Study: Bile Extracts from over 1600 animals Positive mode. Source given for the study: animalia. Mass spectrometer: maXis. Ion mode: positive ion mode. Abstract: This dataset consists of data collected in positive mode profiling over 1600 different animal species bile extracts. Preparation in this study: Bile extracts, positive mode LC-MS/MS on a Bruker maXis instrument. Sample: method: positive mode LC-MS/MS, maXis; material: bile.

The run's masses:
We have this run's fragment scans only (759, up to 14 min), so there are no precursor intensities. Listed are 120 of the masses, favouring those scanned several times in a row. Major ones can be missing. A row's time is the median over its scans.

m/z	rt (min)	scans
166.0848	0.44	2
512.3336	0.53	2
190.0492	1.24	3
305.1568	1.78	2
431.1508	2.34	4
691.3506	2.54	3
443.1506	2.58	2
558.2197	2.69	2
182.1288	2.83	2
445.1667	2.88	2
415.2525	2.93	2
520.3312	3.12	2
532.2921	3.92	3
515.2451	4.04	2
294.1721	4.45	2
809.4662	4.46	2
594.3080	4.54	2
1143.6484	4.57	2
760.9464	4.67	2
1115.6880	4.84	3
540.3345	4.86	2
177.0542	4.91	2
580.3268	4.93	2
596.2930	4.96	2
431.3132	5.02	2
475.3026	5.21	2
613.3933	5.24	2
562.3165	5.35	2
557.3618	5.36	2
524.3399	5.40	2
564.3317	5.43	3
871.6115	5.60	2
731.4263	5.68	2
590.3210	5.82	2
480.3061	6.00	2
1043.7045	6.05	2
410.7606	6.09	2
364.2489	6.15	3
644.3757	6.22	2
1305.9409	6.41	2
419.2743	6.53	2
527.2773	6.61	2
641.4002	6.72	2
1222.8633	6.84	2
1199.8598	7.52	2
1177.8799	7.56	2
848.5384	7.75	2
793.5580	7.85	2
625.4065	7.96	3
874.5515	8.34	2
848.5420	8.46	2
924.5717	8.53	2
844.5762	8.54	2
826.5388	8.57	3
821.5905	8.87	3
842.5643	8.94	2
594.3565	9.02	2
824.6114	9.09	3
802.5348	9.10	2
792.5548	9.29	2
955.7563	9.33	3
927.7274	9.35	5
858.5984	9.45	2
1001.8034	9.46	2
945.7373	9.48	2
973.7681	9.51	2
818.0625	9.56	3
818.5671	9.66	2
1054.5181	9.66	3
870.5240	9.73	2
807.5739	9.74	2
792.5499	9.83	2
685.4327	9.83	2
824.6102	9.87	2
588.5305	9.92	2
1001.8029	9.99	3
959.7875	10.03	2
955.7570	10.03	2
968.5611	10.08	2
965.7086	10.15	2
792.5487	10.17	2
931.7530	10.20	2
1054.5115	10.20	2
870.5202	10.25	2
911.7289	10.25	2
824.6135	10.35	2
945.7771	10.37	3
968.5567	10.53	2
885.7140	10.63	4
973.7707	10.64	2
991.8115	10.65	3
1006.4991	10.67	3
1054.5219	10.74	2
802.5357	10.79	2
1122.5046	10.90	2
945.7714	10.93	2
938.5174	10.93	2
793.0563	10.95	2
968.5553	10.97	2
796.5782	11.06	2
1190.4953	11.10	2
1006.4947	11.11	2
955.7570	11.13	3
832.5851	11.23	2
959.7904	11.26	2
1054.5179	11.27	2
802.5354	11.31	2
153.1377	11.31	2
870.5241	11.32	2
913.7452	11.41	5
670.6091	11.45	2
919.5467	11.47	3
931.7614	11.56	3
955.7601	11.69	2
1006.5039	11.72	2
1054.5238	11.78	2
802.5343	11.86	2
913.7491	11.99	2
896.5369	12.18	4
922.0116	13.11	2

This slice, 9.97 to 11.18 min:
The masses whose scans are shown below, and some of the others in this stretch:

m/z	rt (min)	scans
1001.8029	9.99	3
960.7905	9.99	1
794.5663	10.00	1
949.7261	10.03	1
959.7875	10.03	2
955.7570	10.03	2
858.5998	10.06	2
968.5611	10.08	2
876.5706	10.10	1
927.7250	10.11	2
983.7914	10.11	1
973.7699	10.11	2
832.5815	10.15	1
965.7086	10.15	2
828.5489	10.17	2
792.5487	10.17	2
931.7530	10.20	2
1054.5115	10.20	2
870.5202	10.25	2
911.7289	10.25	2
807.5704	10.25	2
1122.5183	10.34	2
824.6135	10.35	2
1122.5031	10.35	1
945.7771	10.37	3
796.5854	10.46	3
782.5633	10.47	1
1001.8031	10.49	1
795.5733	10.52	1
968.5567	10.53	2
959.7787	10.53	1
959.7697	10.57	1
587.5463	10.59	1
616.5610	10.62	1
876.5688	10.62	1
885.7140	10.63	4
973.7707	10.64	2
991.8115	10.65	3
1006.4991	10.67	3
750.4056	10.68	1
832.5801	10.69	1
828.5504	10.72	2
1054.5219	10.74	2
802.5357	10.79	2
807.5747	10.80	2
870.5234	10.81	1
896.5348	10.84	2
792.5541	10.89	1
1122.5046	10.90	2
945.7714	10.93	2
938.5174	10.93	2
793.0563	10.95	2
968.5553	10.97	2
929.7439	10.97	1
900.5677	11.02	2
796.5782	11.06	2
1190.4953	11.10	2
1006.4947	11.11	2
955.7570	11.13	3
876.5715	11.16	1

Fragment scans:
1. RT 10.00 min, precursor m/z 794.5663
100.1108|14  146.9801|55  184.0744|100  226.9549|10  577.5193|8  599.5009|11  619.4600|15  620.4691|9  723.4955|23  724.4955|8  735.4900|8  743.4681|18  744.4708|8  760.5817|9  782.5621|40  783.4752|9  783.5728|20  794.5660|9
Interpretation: Ion formula probably C45H81NO8P+.

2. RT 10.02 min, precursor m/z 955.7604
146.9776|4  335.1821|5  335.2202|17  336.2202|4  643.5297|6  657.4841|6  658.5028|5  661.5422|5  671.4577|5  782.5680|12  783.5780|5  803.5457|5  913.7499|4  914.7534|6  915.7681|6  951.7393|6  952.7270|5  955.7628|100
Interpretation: Ion formula probably C57H104NaO9+.
Assigned peaks: m/z 335.1821 C17H28NaO5+; m/z 661.5422 C41H73O6+; m/z 783.5780 C46H80NaO8+ (C11H24O lost); m/z 915.7681 C57H103O8+ (HNaO lost); m/z 955.7628 precursor

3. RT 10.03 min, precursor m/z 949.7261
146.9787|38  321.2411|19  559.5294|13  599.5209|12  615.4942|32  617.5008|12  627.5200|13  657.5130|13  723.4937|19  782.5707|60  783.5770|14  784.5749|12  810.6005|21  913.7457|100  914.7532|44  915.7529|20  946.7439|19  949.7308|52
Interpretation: Ion formula probably C51H101N2O13+.

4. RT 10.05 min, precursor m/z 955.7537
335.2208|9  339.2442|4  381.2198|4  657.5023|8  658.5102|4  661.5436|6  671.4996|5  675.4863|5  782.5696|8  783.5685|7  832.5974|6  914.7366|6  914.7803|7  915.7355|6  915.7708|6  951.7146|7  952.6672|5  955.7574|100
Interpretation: Ion formula probably C57H104NaO9+.

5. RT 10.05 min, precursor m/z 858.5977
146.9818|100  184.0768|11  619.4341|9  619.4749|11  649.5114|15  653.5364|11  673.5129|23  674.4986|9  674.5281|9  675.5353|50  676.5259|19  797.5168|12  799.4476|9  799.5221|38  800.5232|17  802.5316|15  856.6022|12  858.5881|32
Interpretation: Ion formula probably C48H86NNaO8P+. (p = 0.64). Likely class: Glycerophospholipids.
Assigned peaks: m/z 146.9818 C2H5NaO4P+; m/z 799.5221 C45H77NaO8P+ (C3H9N lost); m/z 802.5316 C44H78NNaO8P+ (C4H8 lost); m/z 858.5881 precursor

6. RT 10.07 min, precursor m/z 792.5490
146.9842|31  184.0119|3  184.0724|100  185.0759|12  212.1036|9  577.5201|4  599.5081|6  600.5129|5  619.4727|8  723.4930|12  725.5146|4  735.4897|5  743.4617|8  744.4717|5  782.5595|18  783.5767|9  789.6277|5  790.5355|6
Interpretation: Ion formula probably C45H79NO8P+.
Assigned peaks: m/z 146.9842 C4H4O4P+; m/z 212.1036 C7H19NO4P+; m/z 723.4930 C41H72O8P+ (C4H7N lost); m/z 735.4897 C42H72O8P+ (C3H7N lost)

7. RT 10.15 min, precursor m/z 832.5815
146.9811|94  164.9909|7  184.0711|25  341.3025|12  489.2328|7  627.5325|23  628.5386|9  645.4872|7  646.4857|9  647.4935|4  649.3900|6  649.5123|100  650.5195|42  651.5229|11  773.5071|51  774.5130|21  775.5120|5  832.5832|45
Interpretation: Ion formula probably C46H84NNaO8P+. (p = 0.77). Likely class: Glycerophospholipids.
Assigned peaks: m/z 146.9811 C2H5NaO4P+; m/z 164.9909 C2H7NaO5P+; m/z 341.3025 C21H41O3+; m/z 650.5195 C37H74NNaO4P+ (C9H10O4 lost); m/z 773.5071 C43H75NaO8P+ (C3H9N lost); m/z 832.5832 precursor

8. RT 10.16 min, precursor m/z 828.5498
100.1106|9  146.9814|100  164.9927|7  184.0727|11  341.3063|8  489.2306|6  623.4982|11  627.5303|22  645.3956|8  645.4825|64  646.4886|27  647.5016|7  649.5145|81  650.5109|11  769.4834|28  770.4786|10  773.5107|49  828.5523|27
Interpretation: Ion formula probably C46H80NNaO8P+. (p = 0.53).
Assigned peaks: m/z 146.9814 C2H5NaO4P+; m/z 164.9927 C2H7NaO5P+; m/z 341.3063 C21H41O3+; m/z 828.5523 precursor

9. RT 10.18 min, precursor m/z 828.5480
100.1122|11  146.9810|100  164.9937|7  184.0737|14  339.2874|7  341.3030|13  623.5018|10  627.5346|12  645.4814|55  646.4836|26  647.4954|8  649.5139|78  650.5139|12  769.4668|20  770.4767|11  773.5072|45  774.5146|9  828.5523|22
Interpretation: Ion formula probably C46H80NNaO8P+. (p = 0.53).
Assigned peaks: m/z 100.1122 C6H14N+; m/z 146.9810 C2H5NaO4P+; m/z 341.3030 C21H41O3+; m/z 770.4767 C42H70NNaO8P+ (C4H10 lost); m/z 828.5523 precursor

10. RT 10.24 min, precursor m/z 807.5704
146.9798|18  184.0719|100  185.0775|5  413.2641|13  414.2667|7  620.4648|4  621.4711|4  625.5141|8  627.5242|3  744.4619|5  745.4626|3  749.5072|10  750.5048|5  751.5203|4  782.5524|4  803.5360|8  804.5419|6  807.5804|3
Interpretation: Probably PC 38:6, C46H80NO8P, as [M+H]+. What was isolated is the M+1 isotope of that ion. (p = 0.72)

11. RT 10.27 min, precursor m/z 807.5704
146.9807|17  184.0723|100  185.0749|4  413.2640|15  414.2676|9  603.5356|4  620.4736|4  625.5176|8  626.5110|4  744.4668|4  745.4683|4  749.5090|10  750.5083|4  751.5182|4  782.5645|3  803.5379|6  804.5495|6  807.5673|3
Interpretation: A weak lead: PC 38:6, C46H80NO8P, [M+H]+. What was isolated is the M+1 isotope of that ion. (p = 0.68)

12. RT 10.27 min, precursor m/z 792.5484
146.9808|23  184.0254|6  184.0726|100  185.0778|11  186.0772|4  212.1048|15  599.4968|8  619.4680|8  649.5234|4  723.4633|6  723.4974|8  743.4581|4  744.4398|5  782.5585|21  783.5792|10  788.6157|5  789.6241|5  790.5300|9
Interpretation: Ion formula probably C45H79NO8P+.
Assigned peaks: m/z 212.1048 C7H19NO4P+; m/z 619.4680 C34H68O7P+ (C11H11NO lost)

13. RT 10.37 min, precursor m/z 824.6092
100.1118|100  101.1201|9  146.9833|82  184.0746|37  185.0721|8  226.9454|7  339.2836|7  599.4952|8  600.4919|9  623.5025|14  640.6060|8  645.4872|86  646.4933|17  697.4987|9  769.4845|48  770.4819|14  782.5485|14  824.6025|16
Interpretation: By mass alone: 100.1118 C6H14N+. No formula scored well. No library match.

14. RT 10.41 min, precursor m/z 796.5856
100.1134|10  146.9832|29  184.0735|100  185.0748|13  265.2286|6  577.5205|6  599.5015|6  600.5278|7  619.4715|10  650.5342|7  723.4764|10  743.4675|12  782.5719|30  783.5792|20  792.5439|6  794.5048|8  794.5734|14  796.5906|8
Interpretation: Ion formula probably C45H83NO8P+.
Assigned peaks: m/z 146.9832 C4H4O4P+; m/z 599.5015 C39H67O4+ (C6H16NO4P lost); m/z 782.5719 C44H81NO8P+ (CH2 lost); m/z 783.5792 C44H82NO8P+•; m/z 796.5906 precursor

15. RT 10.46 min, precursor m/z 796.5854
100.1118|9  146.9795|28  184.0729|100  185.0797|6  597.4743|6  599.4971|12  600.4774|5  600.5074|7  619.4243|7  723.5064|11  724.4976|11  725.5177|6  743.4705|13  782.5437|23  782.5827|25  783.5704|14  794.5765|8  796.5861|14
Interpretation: Ion formula probably C45H83NO8P+.
Assigned peaks: m/z 100.1118 C6H14N+; m/z 185.0797 C9H13O4+; m/z 600.4774 C34H67NO5P+ (C11H16O3 lost); m/z 600.5074 C35H71NO4P+ (C10H12O4 lost); m/z 724.4976 C41H73O8P+•; m/z 783.5704 C44H82NO8P+•; m/z 796.5861 precursor

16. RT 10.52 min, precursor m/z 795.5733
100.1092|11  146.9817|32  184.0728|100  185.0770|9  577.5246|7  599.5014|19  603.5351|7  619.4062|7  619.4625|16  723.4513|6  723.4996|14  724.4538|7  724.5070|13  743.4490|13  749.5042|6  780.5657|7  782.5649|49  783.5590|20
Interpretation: Ion formula probably C45H81NO8P+.

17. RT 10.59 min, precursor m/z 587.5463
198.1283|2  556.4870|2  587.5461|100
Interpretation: Reads as inorganic or metal-containing ion. A better scan would help confirm this. (p = 0.78)

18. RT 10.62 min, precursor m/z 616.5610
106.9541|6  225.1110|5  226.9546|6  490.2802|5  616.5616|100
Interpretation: Ion formula probably C40H74NO3+. A better scan would help confirm this.

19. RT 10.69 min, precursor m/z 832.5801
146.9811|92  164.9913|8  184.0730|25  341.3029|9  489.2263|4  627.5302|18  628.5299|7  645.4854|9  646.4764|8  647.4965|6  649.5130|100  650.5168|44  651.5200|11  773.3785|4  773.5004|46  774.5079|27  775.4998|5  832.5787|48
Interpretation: Ion formula probably C46H84NNaO8P+. (p = 0.61). Likely class: Glycerophospholipids.
Assigned peaks: m/z 146.9811 C2H5NaO4P+; m/z 164.9913 C2H7NaO5P+; m/z 341.3029 C21H41O3+; m/z 774.5079 C42H74NNaO8P+ (C4H10 lost); m/z 832.5787 precursor

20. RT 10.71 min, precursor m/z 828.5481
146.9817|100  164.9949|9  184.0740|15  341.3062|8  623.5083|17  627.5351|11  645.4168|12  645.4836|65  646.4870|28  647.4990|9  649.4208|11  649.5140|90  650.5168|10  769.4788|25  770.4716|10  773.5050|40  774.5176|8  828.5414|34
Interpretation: Ion formula probably C46H80NNaO8P+. (p = 0.53).
Assigned peaks: m/z 146.9817 C2H5NaO4P+; m/z 341.3062 C21H41O3+; m/z 769.4788 C43H71NaO8P+ (C3H9N lost); m/z 770.4716 C42H70NNaO8P+ (C4H10 lost); m/z 828.5414 precursor

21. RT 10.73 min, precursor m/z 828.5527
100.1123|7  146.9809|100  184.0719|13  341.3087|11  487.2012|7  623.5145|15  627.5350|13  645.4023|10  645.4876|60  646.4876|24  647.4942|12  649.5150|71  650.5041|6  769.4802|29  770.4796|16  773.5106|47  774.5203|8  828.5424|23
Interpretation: Ion formula probably C46H80NNaO8P+. (p = 0.53).
Assigned peaks: m/z 100.1123 C6H14N+; m/z 146.9809 C2H5NaO4P+; m/z 341.3087 C24H39N+•; m/z 769.4802 C43H71NaO8P+ (C3H9N lost); m/z 770.4796 C43H72NaO8P+•; m/z 828.5424 precursor

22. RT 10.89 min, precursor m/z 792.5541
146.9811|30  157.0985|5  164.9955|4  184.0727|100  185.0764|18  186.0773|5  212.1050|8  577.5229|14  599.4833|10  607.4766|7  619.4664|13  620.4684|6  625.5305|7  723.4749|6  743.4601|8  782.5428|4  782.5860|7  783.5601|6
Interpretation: Ion C45H79NO8P+, likely [M+H]+ of C45H78NO8P; structure open. (p = 0.74). Likely class: Glycerophospholipids.
Assigned peaks: m/z 164.9955 C4H6O5P+; m/z 212.1050 C7H19NO4P+; m/z 577.5229 C40H67NO+•; m/z 619.4664 C34H68O7P+ (C11H11NO lost); m/z 625.5305 C38H74O4P+ (C7H5NO4 lost)

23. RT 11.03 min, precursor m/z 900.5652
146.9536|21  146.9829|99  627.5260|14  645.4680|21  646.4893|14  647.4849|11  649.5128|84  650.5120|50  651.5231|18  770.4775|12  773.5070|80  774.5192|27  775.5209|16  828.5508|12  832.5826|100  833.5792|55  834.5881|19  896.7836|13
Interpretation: Ion formula probably C49H84NNaO10P+. This ion alone may not settle the call. (p = 0.51).
Assigned peaks: m/z 146.9829 C4H4O4P+

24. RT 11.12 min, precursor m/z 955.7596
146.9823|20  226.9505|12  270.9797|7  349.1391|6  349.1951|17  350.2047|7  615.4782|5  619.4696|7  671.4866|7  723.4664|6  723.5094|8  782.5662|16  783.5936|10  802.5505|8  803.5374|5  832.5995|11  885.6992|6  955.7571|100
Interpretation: Ion formula probably C57H104NaO9+. A better scan would help confirm this.

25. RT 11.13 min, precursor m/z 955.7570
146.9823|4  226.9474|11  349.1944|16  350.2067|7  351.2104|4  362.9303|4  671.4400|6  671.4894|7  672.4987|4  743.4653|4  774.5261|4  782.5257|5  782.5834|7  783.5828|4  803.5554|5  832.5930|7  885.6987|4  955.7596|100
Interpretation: Ion formula probably C57H104NaO9+. A better scan would help confirm this.

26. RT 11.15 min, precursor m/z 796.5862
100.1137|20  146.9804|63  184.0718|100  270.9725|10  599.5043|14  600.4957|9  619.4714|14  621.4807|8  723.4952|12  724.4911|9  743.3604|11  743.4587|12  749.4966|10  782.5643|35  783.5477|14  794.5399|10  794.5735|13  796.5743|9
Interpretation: Ion formula probably C45H83NO8P+.
Assigned peaks: m/z 599.5043 C39H67O4+ (C6H16NO4P lost); m/z 600.4957 C38H66NO4+ (C7H17O4P lost); m/z 621.4807 C34H70O7P+ (C11H13NO lost); m/z 723.4952 C41H72O8P+ (C4H11N lost); m/z 724.4911 C40H71NO8P+ (C5H12 lost); m/z 782.5643 C44H81NO8P+ (CH2 lost); m/z 796.5743 precursor

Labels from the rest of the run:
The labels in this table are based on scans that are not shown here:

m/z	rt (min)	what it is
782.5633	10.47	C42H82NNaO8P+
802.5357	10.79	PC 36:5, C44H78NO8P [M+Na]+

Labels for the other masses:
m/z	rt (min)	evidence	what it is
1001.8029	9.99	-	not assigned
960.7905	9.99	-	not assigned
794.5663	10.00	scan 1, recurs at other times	tentatively C45H81NO8P+ (perhaps background, or a peak's tail)
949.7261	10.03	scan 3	tentatively C51H101N2O13+
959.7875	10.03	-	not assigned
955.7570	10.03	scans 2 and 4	tentatively C57H104NaO9+
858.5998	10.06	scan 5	tentatively C48H86NNaO8P+
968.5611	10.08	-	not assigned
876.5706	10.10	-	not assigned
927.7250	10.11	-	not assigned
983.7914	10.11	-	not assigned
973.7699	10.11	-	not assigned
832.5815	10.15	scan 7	tentatively C46H84NNaO8P+
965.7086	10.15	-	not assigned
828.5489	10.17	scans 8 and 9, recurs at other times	tentatively C46H80NNaO8P+ (perhaps background, or a peak's tail)
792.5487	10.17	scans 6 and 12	tentatively C45H79NO8P+
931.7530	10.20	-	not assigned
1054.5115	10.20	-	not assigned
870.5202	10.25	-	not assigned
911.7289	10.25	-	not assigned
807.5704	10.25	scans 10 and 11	perhaps an isotope peak of C46H81NO8P+
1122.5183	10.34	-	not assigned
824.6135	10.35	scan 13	not assigned
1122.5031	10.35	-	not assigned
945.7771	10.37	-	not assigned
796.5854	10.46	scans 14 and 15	tentatively C45H83NO8P+
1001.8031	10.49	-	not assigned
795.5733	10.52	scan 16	perhaps an isotope peak of C45H81NO8P+
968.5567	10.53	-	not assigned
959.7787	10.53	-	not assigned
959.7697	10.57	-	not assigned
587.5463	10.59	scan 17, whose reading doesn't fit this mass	not assigned
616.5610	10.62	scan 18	tentatively C40H74NO3+
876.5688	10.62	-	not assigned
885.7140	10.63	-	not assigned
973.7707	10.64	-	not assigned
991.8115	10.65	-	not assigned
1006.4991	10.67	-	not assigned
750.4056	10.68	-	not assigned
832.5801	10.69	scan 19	tentatively C46H84NNaO8P+
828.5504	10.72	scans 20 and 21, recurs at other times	tentatively C46H80NNaO8P+ (perhaps background, or a peak's tail)
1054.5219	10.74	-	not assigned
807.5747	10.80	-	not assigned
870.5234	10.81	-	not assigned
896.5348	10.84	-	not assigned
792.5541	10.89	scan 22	probably C45H78NO8P [M+H]+
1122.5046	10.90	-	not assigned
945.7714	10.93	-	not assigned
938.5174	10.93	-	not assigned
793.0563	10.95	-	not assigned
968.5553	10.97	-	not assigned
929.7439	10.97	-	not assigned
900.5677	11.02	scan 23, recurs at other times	tentatively C49H84NNaO10P+ (perhaps background, or a peak's tail)
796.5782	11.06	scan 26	tentatively C45H83NO8P+
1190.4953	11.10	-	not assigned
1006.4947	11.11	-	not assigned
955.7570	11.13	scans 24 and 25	tentatively C57H104NaO9+
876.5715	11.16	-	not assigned